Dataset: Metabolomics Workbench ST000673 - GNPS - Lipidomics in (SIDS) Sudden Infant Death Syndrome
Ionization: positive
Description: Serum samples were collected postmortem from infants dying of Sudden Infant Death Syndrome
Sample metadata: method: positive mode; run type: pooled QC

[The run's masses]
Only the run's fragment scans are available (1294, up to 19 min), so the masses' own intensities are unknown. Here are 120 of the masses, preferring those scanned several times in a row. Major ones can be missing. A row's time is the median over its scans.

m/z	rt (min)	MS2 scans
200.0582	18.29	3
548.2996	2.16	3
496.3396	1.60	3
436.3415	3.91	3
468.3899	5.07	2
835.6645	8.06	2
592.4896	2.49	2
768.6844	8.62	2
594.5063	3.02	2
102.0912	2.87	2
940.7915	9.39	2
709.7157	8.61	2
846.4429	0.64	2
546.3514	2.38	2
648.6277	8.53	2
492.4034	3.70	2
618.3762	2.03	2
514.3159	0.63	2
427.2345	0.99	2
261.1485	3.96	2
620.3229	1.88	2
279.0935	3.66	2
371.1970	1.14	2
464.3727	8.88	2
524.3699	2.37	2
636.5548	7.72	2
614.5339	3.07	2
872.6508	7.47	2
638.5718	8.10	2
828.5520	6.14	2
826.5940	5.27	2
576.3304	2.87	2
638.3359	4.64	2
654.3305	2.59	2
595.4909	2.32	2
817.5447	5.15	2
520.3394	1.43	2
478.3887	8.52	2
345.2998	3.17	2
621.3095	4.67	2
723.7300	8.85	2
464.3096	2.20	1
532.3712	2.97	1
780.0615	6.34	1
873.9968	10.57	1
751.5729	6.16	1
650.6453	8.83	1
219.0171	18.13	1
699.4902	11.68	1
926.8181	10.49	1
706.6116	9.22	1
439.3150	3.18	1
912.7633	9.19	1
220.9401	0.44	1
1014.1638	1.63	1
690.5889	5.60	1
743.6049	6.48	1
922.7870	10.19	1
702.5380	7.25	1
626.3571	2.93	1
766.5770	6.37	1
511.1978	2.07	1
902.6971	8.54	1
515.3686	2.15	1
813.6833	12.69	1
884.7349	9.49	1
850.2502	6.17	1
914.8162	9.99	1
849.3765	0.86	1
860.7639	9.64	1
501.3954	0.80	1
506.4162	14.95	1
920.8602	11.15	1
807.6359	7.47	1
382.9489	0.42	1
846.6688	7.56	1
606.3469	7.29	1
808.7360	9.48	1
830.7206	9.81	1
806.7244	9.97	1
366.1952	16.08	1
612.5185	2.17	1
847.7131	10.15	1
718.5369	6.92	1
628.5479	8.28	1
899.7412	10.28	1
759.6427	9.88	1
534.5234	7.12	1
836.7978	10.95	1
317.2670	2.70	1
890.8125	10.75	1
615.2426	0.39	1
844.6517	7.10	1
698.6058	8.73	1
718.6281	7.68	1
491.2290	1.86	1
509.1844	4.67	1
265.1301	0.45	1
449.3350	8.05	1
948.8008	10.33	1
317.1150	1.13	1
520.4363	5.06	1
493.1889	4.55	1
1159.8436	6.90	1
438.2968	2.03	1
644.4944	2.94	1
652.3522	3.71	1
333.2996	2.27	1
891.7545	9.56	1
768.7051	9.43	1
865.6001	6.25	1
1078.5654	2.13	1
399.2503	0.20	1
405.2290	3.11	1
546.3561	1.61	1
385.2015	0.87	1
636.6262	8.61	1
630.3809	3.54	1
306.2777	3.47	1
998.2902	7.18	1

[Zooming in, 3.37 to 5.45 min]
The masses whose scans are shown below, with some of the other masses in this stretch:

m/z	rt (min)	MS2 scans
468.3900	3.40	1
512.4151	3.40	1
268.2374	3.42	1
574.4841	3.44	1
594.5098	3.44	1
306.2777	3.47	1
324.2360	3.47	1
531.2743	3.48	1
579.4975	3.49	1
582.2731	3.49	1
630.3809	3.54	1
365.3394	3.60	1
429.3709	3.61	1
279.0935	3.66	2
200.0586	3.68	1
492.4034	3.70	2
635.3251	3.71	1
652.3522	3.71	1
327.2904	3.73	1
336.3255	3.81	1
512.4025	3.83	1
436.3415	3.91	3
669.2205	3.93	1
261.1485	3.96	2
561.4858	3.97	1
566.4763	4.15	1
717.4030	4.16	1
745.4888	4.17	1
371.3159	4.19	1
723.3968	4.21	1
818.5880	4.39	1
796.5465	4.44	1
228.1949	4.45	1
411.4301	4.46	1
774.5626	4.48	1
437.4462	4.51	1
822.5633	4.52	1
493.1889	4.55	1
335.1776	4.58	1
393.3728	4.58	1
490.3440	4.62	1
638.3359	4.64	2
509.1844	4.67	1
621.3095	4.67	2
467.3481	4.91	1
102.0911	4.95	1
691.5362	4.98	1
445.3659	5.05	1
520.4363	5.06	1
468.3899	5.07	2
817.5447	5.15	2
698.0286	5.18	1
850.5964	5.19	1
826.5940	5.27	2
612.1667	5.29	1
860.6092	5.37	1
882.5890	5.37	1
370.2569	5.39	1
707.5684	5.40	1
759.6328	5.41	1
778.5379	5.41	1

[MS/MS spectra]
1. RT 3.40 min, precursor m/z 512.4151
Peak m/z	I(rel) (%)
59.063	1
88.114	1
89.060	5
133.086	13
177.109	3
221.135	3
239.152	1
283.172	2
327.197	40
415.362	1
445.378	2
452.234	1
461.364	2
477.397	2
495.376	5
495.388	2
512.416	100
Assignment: Tentative composition C26H58NO8+. The call may need more than this one scan.

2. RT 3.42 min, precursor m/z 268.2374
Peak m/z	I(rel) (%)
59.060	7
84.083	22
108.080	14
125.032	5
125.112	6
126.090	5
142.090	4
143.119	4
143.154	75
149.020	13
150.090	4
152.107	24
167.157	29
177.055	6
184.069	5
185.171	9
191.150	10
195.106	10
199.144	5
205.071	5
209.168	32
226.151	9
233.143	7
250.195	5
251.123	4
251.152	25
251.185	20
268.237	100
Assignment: By mass alone: 143.154 C8H19N2+, 59.060 C2H7N2+. No formula scored well. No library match.

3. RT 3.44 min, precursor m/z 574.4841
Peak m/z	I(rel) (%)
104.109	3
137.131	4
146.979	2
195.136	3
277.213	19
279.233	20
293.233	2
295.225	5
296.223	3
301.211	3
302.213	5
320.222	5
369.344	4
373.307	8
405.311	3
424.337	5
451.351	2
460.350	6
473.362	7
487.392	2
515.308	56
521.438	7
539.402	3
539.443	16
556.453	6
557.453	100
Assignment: The ion is C36H64NO4+. This scan alone may not settle the call.

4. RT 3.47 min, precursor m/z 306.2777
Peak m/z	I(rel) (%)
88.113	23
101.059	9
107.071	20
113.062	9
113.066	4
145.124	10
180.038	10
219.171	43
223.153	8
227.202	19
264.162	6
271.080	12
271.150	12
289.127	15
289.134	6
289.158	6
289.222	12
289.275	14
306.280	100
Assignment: By mass alone: 107.071 C4H11O3+, 88.113 C5H14N+. No formula scored well. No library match.

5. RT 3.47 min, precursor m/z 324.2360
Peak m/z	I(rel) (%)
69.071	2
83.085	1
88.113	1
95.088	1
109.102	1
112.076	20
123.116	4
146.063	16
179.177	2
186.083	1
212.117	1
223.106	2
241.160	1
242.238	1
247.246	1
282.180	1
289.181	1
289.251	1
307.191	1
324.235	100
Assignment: Tentative composition C19H34NOS+.
Fragment ions: 324.235 = C19H34NOS+ precursor; 146.063 = C6H12NOS+; 123.116 = C9H15+; 112.076 = C6H10NO+; 109.102 = C8H13+; 88.113 = C5H14N+; 83.085 = C6H11+

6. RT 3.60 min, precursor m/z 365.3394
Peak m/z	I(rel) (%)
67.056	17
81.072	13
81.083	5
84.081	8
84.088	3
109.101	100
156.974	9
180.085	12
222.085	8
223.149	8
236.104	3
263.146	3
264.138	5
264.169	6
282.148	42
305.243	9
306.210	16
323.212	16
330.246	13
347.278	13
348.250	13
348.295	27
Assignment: By mass alone: 109.101 C8H13+, 84.081 C5H10N+. No formula scored well. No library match.

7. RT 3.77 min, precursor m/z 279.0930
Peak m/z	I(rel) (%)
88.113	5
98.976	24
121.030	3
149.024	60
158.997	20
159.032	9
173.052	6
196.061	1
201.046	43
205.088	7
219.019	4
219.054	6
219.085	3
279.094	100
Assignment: The ion is C18H16OP+.

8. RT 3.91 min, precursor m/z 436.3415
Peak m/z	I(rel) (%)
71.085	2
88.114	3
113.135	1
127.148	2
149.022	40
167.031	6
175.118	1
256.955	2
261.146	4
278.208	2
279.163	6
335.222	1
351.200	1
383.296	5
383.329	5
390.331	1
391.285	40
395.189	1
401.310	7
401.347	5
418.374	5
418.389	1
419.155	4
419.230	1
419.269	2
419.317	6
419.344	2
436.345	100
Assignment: The ion is C26H46NO4+. This scan alone may not settle the call.

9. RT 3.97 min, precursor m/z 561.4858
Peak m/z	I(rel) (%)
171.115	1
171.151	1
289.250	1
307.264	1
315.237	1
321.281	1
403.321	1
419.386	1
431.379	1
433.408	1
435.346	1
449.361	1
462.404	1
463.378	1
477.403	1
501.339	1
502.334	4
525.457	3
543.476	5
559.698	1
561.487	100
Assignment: Precursor loses H2O to 543.476. By mass alone: 171.151 C9H19N2O+. No formula scored well. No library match.

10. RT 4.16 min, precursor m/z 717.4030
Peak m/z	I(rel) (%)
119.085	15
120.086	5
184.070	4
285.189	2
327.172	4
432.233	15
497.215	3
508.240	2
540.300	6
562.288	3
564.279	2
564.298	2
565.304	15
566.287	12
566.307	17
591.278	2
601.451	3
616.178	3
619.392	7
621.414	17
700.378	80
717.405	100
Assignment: Precursor loses NH3 to 700.378. By mass alone: 119.085 C9H11+. No formula scored well. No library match.

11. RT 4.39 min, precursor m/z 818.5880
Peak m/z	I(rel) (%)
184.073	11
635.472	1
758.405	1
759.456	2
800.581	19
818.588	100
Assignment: C44H85NO10P+; most likely C44H84NO10P as [M+H]+. No structure assigned. Class: Glycerophospholipids. This scan alone may not settle the call.
Fragment ions: 818.588 = C44H85NO10P+ precursor; 800.581 = C44H83NO9P+ loss of H2O; 184.073 = C5H15NO4P+

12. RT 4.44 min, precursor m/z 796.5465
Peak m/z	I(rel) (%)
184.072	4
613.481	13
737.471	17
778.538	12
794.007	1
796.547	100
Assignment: A weak lead: PC 34:2;O, C42H80NO9P, [M+Na]+. Another ion of the same compound would help confirm this.
Fragment ions: 796.547 = C42H80NNaO9P+ precursor; 778.538 = C42H78NNaO8P+ loss of H2O; 737.471 = C39H71NaO9P+ loss of C3H9N

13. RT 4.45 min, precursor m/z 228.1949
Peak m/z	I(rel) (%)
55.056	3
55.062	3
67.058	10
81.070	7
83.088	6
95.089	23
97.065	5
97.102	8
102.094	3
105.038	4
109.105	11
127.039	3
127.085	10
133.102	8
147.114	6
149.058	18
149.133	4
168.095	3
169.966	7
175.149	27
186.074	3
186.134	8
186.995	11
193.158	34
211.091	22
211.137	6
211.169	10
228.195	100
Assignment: The ion is C13H26NO2+.

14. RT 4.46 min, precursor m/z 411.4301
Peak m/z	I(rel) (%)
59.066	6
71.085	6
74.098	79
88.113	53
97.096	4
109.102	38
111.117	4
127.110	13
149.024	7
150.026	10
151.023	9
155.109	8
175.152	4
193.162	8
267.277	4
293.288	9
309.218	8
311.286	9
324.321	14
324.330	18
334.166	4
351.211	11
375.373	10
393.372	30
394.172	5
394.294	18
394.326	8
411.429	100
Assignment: Tentative composition C26H55N2O+.

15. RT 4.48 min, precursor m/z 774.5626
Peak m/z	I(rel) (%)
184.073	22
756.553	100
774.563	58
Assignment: Appears at about the same time as scan 12, and together they fit one molecule, C42H80NO9P, as [M+Na]+ there and [M+H]+ here. Probably PC 34:2;O, C42H80NO9P, as [M+H]+.
Fragment ions: 774.563 = C42H81NO9P+ precursor; 756.553 = C42H79NO8P+ loss of H2O; 184.073 = C5H15NO4P+

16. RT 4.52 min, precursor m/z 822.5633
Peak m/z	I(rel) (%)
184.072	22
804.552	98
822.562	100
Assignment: Probably PC 38:6;O, C46H80NO9P, as [M+H]+.
Fragment ions: 822.562 = C46H81NO9P+ precursor; 804.552 = C46H79NO8P+ loss of H2O

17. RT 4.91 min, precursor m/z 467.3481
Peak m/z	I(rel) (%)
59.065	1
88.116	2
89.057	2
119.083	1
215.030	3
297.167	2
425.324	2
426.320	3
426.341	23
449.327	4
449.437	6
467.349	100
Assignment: Tentative composition C29H48NaO3+. Another ion of the same compound would help confirm this.

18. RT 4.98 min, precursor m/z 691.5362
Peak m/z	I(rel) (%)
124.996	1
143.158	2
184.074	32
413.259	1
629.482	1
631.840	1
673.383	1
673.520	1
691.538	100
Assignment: C37H76N2O7P+; most likely C37H75N2O7P as [M+H]+. No structure assigned.
Fragment ions: 691.538 = C37H76N2O7P+ precursor; 184.074 = C5H15NO4P+

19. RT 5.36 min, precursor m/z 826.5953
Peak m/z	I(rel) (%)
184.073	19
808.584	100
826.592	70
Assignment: C46H85NO9P+; most likely C46H84NO9P as [M+H]+. No structure assigned. Class: Glycerophospholipids.
Fragment ions: 826.592 = C46H85NO9P+ precursor; 808.584 = C46H83NO8P+ loss of H2O; 184.073 = C5H15NO4P+

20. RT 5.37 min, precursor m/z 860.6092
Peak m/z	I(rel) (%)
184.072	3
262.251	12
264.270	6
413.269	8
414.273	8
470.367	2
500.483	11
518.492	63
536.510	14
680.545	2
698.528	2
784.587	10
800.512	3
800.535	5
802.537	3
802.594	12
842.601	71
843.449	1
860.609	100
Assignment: A weak lead: Hex2Cer 34:2;O2, C46H85NO13, [M+H]+.
Fragment ions: 860.609 = C46H86NO13+ precursor; 842.601 = C46H84NO12+ loss of H2O; 802.537 = C42H76NO13+ loss of C4H10; 518.492 = C34H64NO2+; 500.483 = C34H62NO+; 414.273 = C18H40NO9+; 413.269 = C26H37O4+; 264.270 = C18H34N+

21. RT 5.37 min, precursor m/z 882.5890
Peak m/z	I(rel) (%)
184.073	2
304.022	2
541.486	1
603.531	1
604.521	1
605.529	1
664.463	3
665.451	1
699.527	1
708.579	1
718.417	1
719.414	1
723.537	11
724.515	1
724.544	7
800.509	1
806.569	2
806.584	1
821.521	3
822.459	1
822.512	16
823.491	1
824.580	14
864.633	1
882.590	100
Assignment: Appears at about the same time as scan 20, and together they fit one molecule, C46H85NO13, as [M+H]+ there and [M+Na]+ here. A weak lead: Hex2Cer 34:2;O2, C46H85NO13, [M+Na]+. Another ion of the same compound would help confirm this.
Fragment ions: 882.590 = C46H85NNaO13+ precursor; 806.584 = C46H80NO10+; 806.569 = C42H80NO13+ loss of C4H5Na; 800.509 = C40H75NNaO13+ loss of C6H10; 724.515 = C44H70NO7+; 605.529 = C40H70NaO2+; 603.531 = C37H72NaO4+

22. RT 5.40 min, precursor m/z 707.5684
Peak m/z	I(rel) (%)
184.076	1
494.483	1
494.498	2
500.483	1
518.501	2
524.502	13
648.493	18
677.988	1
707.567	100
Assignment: Precursor loses C3H9N to 648.493. Tentative formulas, best first: C38H80N2O7P+ 0.20. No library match.

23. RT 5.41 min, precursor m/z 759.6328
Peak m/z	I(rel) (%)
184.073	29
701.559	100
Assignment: C43H88N2O6P+; most likely C43H87N2O6P as [M+H]+. No structure assigned.
Fragment ions: 701.559 = C39H78N2O6P+ loss of C4H10; 184.073 = C5H15NO4P+

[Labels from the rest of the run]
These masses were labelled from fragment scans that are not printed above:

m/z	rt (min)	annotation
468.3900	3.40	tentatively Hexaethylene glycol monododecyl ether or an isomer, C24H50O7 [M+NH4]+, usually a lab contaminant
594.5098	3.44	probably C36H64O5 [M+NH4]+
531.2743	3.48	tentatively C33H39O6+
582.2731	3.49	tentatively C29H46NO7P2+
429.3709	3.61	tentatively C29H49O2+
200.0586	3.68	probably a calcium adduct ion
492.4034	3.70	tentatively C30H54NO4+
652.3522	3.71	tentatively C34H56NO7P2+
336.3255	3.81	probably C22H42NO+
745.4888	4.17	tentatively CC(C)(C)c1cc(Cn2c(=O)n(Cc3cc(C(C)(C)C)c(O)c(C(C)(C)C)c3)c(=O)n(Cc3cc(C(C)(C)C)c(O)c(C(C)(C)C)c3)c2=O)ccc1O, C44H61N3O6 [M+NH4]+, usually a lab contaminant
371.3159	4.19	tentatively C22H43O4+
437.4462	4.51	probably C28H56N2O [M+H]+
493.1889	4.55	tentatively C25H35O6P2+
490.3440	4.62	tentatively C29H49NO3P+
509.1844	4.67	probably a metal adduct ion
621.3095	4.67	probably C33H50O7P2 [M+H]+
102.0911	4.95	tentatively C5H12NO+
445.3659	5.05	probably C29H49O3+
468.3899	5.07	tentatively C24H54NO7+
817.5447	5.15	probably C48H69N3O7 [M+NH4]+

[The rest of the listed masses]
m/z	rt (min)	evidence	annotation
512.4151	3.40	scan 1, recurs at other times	tentatively C26H58NO8+ (perhaps background, or a peak's tail)
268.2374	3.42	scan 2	not assigned
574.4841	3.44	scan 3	probably C36H64NO4+
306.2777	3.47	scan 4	not assigned
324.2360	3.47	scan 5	tentatively C19H34NOS+
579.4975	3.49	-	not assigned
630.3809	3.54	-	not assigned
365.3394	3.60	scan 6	not assigned
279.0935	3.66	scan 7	probably C18H16OP+
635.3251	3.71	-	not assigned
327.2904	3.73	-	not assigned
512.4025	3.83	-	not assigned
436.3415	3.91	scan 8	probably C26H46NO4+
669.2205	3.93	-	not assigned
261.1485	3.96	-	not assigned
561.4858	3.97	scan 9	not assigned
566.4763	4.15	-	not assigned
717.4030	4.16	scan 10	not assigned
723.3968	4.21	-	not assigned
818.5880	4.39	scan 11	probably C44H84NO10P [M+H]+
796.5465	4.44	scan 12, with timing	probably [M+Na]+ of the molecule that gives 774.5626 (likely PC 34:2;O)
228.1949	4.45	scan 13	probably C13H26NO2+
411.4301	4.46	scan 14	tentatively C26H55N2O+
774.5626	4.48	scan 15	likely PC 34:2;O, C42H80NO9P [M+H]+
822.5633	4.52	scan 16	likely PC 38:6;O, C46H80NO9P [M+H]+
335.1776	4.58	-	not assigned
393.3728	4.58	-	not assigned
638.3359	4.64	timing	probably [M+NH4]+ of the molecule that gives 621.3095 (C33H50O7P2)
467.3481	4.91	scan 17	tentatively C29H48NaO3+
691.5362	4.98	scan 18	probably C37H75N2O7P [M+H]+
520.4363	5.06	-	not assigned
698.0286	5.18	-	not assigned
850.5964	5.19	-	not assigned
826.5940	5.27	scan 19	probably C46H84NO9P [M+H]+
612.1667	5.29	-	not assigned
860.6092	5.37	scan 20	tentatively Hex2Cer 34:2;O2, C46H85NO13 [M+H]+
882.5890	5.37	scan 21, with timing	probably [M+Na]+ of the molecule that gives 860.6092 (tentatively Hex2Cer 34:2;O2)
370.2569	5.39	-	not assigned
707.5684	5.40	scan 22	not assigned
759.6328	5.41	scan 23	probably C43H87N2O6P [M+H]+
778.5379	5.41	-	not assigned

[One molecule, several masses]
- At 4.48 min, 2 masses probably come from one molecule, likely PC 34:2;O (C42H80NO9P): 774.5626 [M+H]+ and 796.5465 [M+Na]+.
- At 4.67 min, 2 masses probably come from one molecule, C33H50O7P2: 621.3095 [M+H]+ and 638.3359 [M+NH4]+.
- At 5.37 min, 2 masses probably come from one molecule, tentatively Hex2Cer 34:2;O2 (C46H85NO13): 860.6092 [M+H]+ and 882.5890 [M+Na]+.